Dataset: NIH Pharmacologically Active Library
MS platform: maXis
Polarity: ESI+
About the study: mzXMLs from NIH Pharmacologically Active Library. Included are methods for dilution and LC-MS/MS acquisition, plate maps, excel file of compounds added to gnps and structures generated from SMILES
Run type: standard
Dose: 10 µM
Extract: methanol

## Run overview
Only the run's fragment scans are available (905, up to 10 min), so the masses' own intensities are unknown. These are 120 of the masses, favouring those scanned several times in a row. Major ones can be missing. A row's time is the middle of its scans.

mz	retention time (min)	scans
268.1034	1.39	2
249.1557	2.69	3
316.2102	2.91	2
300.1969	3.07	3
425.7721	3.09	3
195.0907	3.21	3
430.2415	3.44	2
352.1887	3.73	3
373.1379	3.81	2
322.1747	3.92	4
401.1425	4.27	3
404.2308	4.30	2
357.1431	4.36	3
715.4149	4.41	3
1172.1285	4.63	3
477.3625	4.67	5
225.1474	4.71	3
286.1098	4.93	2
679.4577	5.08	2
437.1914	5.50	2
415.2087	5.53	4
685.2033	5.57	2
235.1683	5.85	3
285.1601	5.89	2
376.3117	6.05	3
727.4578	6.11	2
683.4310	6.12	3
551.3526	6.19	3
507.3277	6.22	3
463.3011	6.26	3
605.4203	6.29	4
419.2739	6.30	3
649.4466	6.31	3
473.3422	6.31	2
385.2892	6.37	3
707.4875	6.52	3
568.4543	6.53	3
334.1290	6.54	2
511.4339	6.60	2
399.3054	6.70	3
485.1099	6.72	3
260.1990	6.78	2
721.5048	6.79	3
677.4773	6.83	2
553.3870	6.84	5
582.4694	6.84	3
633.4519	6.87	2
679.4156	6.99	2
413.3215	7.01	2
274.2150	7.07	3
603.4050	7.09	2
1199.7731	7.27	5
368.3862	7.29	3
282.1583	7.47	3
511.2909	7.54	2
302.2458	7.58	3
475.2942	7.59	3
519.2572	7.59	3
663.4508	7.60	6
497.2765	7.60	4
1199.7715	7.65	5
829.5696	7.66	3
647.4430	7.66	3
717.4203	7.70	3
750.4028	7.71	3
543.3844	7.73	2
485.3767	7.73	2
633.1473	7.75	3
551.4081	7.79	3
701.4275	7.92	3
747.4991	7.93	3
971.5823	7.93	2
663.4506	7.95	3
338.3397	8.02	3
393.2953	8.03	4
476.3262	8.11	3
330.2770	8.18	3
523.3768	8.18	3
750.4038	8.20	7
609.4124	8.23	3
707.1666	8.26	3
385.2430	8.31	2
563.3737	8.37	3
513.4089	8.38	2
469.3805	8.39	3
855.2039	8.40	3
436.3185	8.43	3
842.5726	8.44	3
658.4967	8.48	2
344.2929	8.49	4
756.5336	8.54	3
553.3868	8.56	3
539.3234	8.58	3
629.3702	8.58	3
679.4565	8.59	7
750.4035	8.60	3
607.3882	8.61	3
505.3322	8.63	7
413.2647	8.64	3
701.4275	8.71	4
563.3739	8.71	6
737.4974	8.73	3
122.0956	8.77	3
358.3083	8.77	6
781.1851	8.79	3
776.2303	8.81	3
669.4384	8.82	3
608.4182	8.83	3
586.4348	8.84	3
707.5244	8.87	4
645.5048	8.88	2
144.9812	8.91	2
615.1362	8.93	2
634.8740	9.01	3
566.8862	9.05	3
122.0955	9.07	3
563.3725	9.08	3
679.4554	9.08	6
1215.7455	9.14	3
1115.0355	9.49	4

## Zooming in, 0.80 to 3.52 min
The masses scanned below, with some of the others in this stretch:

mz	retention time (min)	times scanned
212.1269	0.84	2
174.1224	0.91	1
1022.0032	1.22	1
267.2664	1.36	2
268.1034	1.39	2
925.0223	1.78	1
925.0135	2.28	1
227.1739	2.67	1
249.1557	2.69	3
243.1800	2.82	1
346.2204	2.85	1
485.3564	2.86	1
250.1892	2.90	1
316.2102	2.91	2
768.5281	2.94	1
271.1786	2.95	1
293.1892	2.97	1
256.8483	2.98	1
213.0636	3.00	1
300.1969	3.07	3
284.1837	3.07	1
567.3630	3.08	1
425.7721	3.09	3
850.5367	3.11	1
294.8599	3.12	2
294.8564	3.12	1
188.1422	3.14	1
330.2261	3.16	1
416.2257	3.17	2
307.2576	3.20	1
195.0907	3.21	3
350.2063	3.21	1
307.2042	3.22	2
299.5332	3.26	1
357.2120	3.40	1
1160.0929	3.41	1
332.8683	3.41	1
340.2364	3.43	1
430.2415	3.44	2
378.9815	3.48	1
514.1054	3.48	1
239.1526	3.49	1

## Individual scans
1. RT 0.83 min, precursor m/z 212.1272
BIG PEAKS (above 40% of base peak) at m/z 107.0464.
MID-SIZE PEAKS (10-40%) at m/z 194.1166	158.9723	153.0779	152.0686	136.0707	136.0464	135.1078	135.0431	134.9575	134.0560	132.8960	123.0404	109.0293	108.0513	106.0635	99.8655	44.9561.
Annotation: Neutral losses: H2O to 194.1166. C11H18NO3+; most likely C11H17NO3 as [M+H]+. No structure assigned. Some main peaks are unassigned, so the spectrum may be mixed.

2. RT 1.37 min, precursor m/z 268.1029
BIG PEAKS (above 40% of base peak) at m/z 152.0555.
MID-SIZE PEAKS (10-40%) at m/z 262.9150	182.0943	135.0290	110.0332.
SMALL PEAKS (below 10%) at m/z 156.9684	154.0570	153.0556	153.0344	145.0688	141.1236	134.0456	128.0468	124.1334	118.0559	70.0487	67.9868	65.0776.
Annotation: Fragment formulas: 152.0555 C5H6N5O+, 135.0290 C5H3N4O+, 110.0332 C4H4N3O+. C10H14N5O4+; most likely C10H13N5O4 as [M+H]+. No structure assigned. (p = 0.84).
Candidates for C10H13N5O4 [M+H]+, with the chance of each:
- 0.14 Nc1nc(=O)c2ncn(C3OC(CO)CC3O)c2[nH]1
- 0.12 Oxetanocin G, N=c1nc(O)c2ncn(C3OC(CO)C3CO)c2[nH]1
- 0.09 2'-Deoxyguanosine, N=c1nc(O)c2ncn(C3CC(O)C(CO)O3)c2[nH]1
- 0.03 Nc1[nH]c(=O)nc2c1ncn2C1OC(CO)CC1O
- 0.62 not listed

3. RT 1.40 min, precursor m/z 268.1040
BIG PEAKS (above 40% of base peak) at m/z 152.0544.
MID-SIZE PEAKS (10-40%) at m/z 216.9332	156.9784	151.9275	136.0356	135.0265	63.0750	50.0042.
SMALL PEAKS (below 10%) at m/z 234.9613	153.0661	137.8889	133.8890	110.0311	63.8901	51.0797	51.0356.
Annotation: Peaks explained: 153.0661 C7H9N2O2+, 50.0042 C3N+. Composition C10H14N5O4+; not identified further. (p = 0.92).
Candidates for C10H13N5O4 [M+H]+, with the chance of each:
- 0.13 Nc1nc(=O)c2ncn(C3OC(CO)CC3O)c2[nH]1
- 0.07 2'-Deoxyguanosine, N=c1nc(O)c2ncn(C3CC(O)C(CO)O3)c2[nH]1
- 0.04 Nc1nc(=O)[nH]c2c1ncn2C1CC(O)C(CO)O1
- 0.76 not listed

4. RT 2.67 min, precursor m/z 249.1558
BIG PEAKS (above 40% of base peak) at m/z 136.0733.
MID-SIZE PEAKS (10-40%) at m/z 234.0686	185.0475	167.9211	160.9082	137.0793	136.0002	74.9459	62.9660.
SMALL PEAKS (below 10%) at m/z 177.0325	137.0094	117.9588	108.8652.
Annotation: Composition C12H22N2NaO2+; not identified further. This scan alone may not settle the call. Some main peaks are unassigned, so the spectrum may be mixed.

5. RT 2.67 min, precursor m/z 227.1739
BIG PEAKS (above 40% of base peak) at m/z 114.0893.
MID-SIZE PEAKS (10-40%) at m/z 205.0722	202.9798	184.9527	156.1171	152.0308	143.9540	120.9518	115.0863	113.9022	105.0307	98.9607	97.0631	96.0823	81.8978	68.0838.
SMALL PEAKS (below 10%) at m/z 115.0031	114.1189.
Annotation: Composition C12H23N2O2+; not identified further. This scan alone may not settle the call. Some main peaks are unassigned, so the spectrum may be mixed.

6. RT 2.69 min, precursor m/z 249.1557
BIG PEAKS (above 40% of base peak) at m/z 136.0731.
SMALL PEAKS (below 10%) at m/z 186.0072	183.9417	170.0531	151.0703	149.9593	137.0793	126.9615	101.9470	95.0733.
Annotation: Tentative composition C12H22N2NaO2+. This scan alone may not settle the call. (p = 0.81)

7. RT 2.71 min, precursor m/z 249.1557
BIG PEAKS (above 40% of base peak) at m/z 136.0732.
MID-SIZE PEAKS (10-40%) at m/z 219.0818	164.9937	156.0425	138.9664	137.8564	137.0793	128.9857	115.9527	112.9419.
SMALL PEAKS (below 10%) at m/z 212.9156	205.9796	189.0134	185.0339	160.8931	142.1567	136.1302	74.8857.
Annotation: Tentative composition C12H22N2NaO2+. This scan alone may not settle the call. Some main peaks are unassigned, so the spectrum may be mixed.

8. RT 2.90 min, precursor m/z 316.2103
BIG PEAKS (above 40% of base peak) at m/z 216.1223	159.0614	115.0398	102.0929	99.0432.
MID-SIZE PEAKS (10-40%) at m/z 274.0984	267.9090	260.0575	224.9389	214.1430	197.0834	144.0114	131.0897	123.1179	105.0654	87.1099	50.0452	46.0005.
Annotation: Assigned ions: 216.1223 C10H18NO4+, 99.0432 C5H7O2+. Tentative composition C16H30NO5+. Some main peaks are unassigned, so the spectrum may be mixed.

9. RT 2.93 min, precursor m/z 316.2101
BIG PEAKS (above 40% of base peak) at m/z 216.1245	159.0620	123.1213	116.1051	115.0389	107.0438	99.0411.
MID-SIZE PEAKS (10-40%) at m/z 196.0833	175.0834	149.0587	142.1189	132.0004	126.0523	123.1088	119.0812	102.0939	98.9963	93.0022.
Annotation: Tentative composition C16H30NO5+. This scan alone may not settle the call. Some main peaks are unassigned, so the spectrum may be mixed.

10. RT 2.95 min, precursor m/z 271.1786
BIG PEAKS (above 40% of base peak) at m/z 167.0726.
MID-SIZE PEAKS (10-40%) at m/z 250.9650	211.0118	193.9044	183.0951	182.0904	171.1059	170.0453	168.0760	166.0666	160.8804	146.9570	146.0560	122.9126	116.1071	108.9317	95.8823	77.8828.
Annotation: Tentatively Doxylamine, CN(C)CCOC(C)(c1ccccc1)c1ccccn1 or a related isomer (C17H22N2O, [M+H]+). Some main peaks are unassigned, so the spectrum may be mixed.

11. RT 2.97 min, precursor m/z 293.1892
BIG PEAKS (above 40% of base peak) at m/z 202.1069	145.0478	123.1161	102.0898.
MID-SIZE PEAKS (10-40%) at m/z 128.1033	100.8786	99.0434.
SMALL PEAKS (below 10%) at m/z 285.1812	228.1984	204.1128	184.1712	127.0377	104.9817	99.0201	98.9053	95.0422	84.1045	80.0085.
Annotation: Tentative composition C16H25N2O3+. This scan alone may not settle the call. Some main peaks are unassigned, so the spectrum may be mixed.

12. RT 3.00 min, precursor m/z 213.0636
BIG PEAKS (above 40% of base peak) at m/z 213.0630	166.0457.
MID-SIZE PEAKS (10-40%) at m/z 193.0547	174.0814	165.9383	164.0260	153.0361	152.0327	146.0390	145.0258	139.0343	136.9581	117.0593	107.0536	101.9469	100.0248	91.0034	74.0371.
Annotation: Neutral losses: HF to 193.0547. Fragments: 193.0547 C10H7F2N2+, 166.0457 C9H6F2N+, 146.0390 C9H5FN+, 145.0258 C7H4F3+, 139.0343 C8H5F2+. Likely 1-[2-(trifluoromethyl)phenyl]imidazole, FC(F)(F)c1ccccc1-n1ccnc1 (C10H7F3N2, [M+H]+).

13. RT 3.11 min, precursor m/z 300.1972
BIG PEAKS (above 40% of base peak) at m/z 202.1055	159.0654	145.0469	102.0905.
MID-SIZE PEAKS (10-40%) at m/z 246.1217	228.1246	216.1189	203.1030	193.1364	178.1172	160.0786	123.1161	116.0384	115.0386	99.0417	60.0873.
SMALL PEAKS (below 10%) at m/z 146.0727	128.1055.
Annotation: Likely magnesium adduct ion: MgC12H31NO4Na+. (p = 0.56)

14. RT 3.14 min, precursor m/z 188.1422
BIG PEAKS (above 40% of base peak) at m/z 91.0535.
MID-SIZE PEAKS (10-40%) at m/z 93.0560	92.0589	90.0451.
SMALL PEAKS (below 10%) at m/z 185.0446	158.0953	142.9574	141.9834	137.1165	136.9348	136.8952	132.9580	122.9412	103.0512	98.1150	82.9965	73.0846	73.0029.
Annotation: Tentative composition C13H18N+. This scan alone may not settle the call. (p = 0.88)

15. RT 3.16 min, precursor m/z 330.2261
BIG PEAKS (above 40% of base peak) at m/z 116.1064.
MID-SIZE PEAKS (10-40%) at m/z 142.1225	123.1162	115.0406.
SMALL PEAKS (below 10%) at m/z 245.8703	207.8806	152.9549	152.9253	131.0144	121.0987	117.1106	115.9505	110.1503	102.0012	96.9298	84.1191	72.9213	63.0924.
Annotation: C17H32NO5+; most likely C17H31NO5 as [M+H]+. No structure assigned. This scan alone may not settle the call. (p = 0.80).
Candidates for C17H31NO5 [M+H]+, with the chance of each:
- 0.07 COCCN1C(C)(C)CC(OC(=O)CCCC(=O)O)CC1(C)C (in silico)
- 0.05 COCCN1C(C)(C)CC(OC(=O)CCC(=O)OC)CC1(C)C (in silico)
- 0.88 not listed

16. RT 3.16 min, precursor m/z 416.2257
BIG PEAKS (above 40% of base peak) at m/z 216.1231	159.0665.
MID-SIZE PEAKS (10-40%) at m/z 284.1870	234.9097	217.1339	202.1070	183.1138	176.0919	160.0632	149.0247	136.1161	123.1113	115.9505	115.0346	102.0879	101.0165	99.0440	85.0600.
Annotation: C20H34NO8+; most likely C20H33NO8 as [M+H]+. No structure assigned. This scan alone may not settle the call. (p = 0.90).
Candidates for C20H33NO8 [M+H]+, with the chance of each:
- 0.14 COC(=O)CCC(=O)OCCN1C(C)(C)CC(OC(=O)CCC(=O)O)CC1(C)C (in silico)
- 0.86 not listed

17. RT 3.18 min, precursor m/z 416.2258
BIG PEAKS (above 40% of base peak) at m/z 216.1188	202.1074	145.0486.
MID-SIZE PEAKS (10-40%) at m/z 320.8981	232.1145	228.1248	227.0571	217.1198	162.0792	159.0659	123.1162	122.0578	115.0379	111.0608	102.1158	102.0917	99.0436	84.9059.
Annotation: C20H34NO8+; most likely C20H33NO8 as [M+H]+. No structure assigned. This scan alone may not settle the call. (p = 0.89).
Candidates for C20H33NO8 [M+H]+, with the chance of each:
- 0.14 COC(=O)CCC(=O)OCCN1C(C)(C)CC(OC(=O)CCC(=O)O)CC1(C)C (in silico)
- 0.86 not listed

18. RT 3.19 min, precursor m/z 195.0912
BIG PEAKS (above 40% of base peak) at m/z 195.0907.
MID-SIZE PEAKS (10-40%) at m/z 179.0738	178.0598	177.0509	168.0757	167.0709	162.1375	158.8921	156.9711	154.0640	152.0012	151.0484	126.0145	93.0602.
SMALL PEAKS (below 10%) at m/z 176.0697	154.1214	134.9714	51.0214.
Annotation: Tentative composition C13H11N2+. This scan alone may not settle the call.

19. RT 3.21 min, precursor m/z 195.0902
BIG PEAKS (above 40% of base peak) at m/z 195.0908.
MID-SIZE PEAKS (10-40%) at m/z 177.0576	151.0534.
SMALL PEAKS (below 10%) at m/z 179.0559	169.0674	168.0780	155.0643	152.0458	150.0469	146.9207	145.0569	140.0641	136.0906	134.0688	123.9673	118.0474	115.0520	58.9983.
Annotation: Neutral losses: HCN to 168.0780. Assigned ions: 151.0534 C12H7+, 115.0520 C9H7+. Tentative composition C13H11N2+.

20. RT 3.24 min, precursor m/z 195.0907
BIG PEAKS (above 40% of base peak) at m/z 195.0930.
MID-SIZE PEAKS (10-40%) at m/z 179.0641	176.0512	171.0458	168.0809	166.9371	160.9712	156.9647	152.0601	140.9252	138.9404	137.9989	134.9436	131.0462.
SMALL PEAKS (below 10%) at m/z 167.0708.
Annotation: Tentative composition C13H11N2+. This scan alone may not settle the call. Some main peaks are unassigned, so the spectrum may be mixed.

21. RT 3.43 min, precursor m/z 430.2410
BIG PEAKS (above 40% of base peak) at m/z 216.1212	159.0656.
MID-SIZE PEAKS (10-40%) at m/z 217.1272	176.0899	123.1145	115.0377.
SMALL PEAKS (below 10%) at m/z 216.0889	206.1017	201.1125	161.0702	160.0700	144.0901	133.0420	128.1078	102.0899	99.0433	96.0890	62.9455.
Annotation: Assigned product ions: 216.1212 C10H18NO4+, 159.0656 C7H11O4+, 115.0377 C5H7O3+. Likely COC(=O)CCC(=O)OCCN1C(C)(C)CC(OC(=O)CCC(=O)OC)CC1(C)C (C21H35NO8, [M+H]+). (p = 0.75).
Candidates for C21H35NO8 [M+H]+, with the chance of each:
- 0.75 COC(=O)CCC(=O)OCCN1C(C)(C)CC(OC(=O)CCC(=O)OC)CC1(C)C
- 0.25 not listed

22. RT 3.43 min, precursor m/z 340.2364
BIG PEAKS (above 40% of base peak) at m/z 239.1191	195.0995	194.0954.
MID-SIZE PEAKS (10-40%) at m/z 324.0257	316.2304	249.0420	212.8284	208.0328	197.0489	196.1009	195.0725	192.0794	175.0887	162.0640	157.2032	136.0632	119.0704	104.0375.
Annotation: Fragments: 239.1191 C15H15N2O+, 194.0954 C14H12N+, 162.0640 C8H8N3O+. Composition C21H30N3O+; not identified further. Some main peaks are unassigned, so the spectrum may be mixed.

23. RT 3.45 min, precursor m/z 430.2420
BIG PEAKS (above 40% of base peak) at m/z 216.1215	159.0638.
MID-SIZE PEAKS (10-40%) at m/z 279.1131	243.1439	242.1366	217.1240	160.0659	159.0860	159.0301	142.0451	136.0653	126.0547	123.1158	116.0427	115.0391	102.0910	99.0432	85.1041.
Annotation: Likely COC(=O)CCC(=O)OCCN1C(C)(C)CC(OC(=O)CCC(=O)OC)CC1(C)C (C21H35NO8, [M+H]+). This scan alone may not settle the call. (p = 0.73).
Candidates for C21H35NO8 [M+H]+, with the chance of each:
- 0.73 COC(=O)CCC(=O)OCCN1C(C)(C)CC(OC(=O)CCC(=O)OC)CC1(C)C
- 0.27 not listed

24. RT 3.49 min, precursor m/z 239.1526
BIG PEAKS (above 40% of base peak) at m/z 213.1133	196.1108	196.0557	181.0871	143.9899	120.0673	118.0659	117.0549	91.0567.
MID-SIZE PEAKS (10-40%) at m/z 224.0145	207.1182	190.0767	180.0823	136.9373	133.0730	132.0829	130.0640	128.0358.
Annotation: Peaks explained: 196.1108 C14H14N+, 180.0823 C13H10N+, 130.0640 C9H8N+, 118.0659 C8H8N+. Tentative composition C16H19N2+. Some main peaks are unassigned, so the spectrum may be mixed.

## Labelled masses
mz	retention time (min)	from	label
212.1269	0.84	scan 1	probably C11H17NO3 [M+H]+ (the spectrum may be mixed)
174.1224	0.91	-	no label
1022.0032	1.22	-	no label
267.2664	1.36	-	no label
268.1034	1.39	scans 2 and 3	probably C10H13N5O4 [M+H]+
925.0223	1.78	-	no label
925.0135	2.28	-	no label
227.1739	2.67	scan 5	probably C12H23N2O2+ (the spectrum may be mixed)
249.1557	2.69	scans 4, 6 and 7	probably C12H22N2NaO2+ (the spectrum may be mixed)
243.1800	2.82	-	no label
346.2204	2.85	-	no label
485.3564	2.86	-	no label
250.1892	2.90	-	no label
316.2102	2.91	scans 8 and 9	tentatively C16H30NO5+ (the spectrum may be mixed)
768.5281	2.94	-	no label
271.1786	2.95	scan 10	tentatively Doxylamine or an isomer, C17H22N2O [M+H]+ (the spectrum may be mixed)
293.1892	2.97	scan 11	tentatively C16H25N2O3+ (the spectrum may be mixed)
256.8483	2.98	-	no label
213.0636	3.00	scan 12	likely 1-[2-(trifluoromethyl)phenyl]imidazole, C10H7F3N2 [M+H]+
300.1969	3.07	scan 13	probably a magnesium adduct ion
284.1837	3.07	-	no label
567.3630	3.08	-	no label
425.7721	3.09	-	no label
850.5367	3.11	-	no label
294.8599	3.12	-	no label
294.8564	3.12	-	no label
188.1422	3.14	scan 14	tentatively C13H18N+
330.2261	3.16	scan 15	probably C17H31NO5 [M+H]+
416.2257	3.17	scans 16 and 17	probably C20H33NO8 [M+H]+
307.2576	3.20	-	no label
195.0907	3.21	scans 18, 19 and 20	tentatively C13H11N2+
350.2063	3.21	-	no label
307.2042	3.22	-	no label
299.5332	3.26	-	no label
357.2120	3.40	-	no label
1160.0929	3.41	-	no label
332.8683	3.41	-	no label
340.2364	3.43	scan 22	probably C21H30N3O+ (the spectrum may be mixed)
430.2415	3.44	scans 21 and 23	likely COC(=O)CCC(=O)OCCN1C(C)(C)CC(OC(=O)CCC(=O)OC)CC1(C)C, C21H35NO8 [M+H]+, usually a lab contaminant
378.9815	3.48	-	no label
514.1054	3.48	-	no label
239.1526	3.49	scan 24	tentatively C16H19N2+ (the spectrum may be mixed)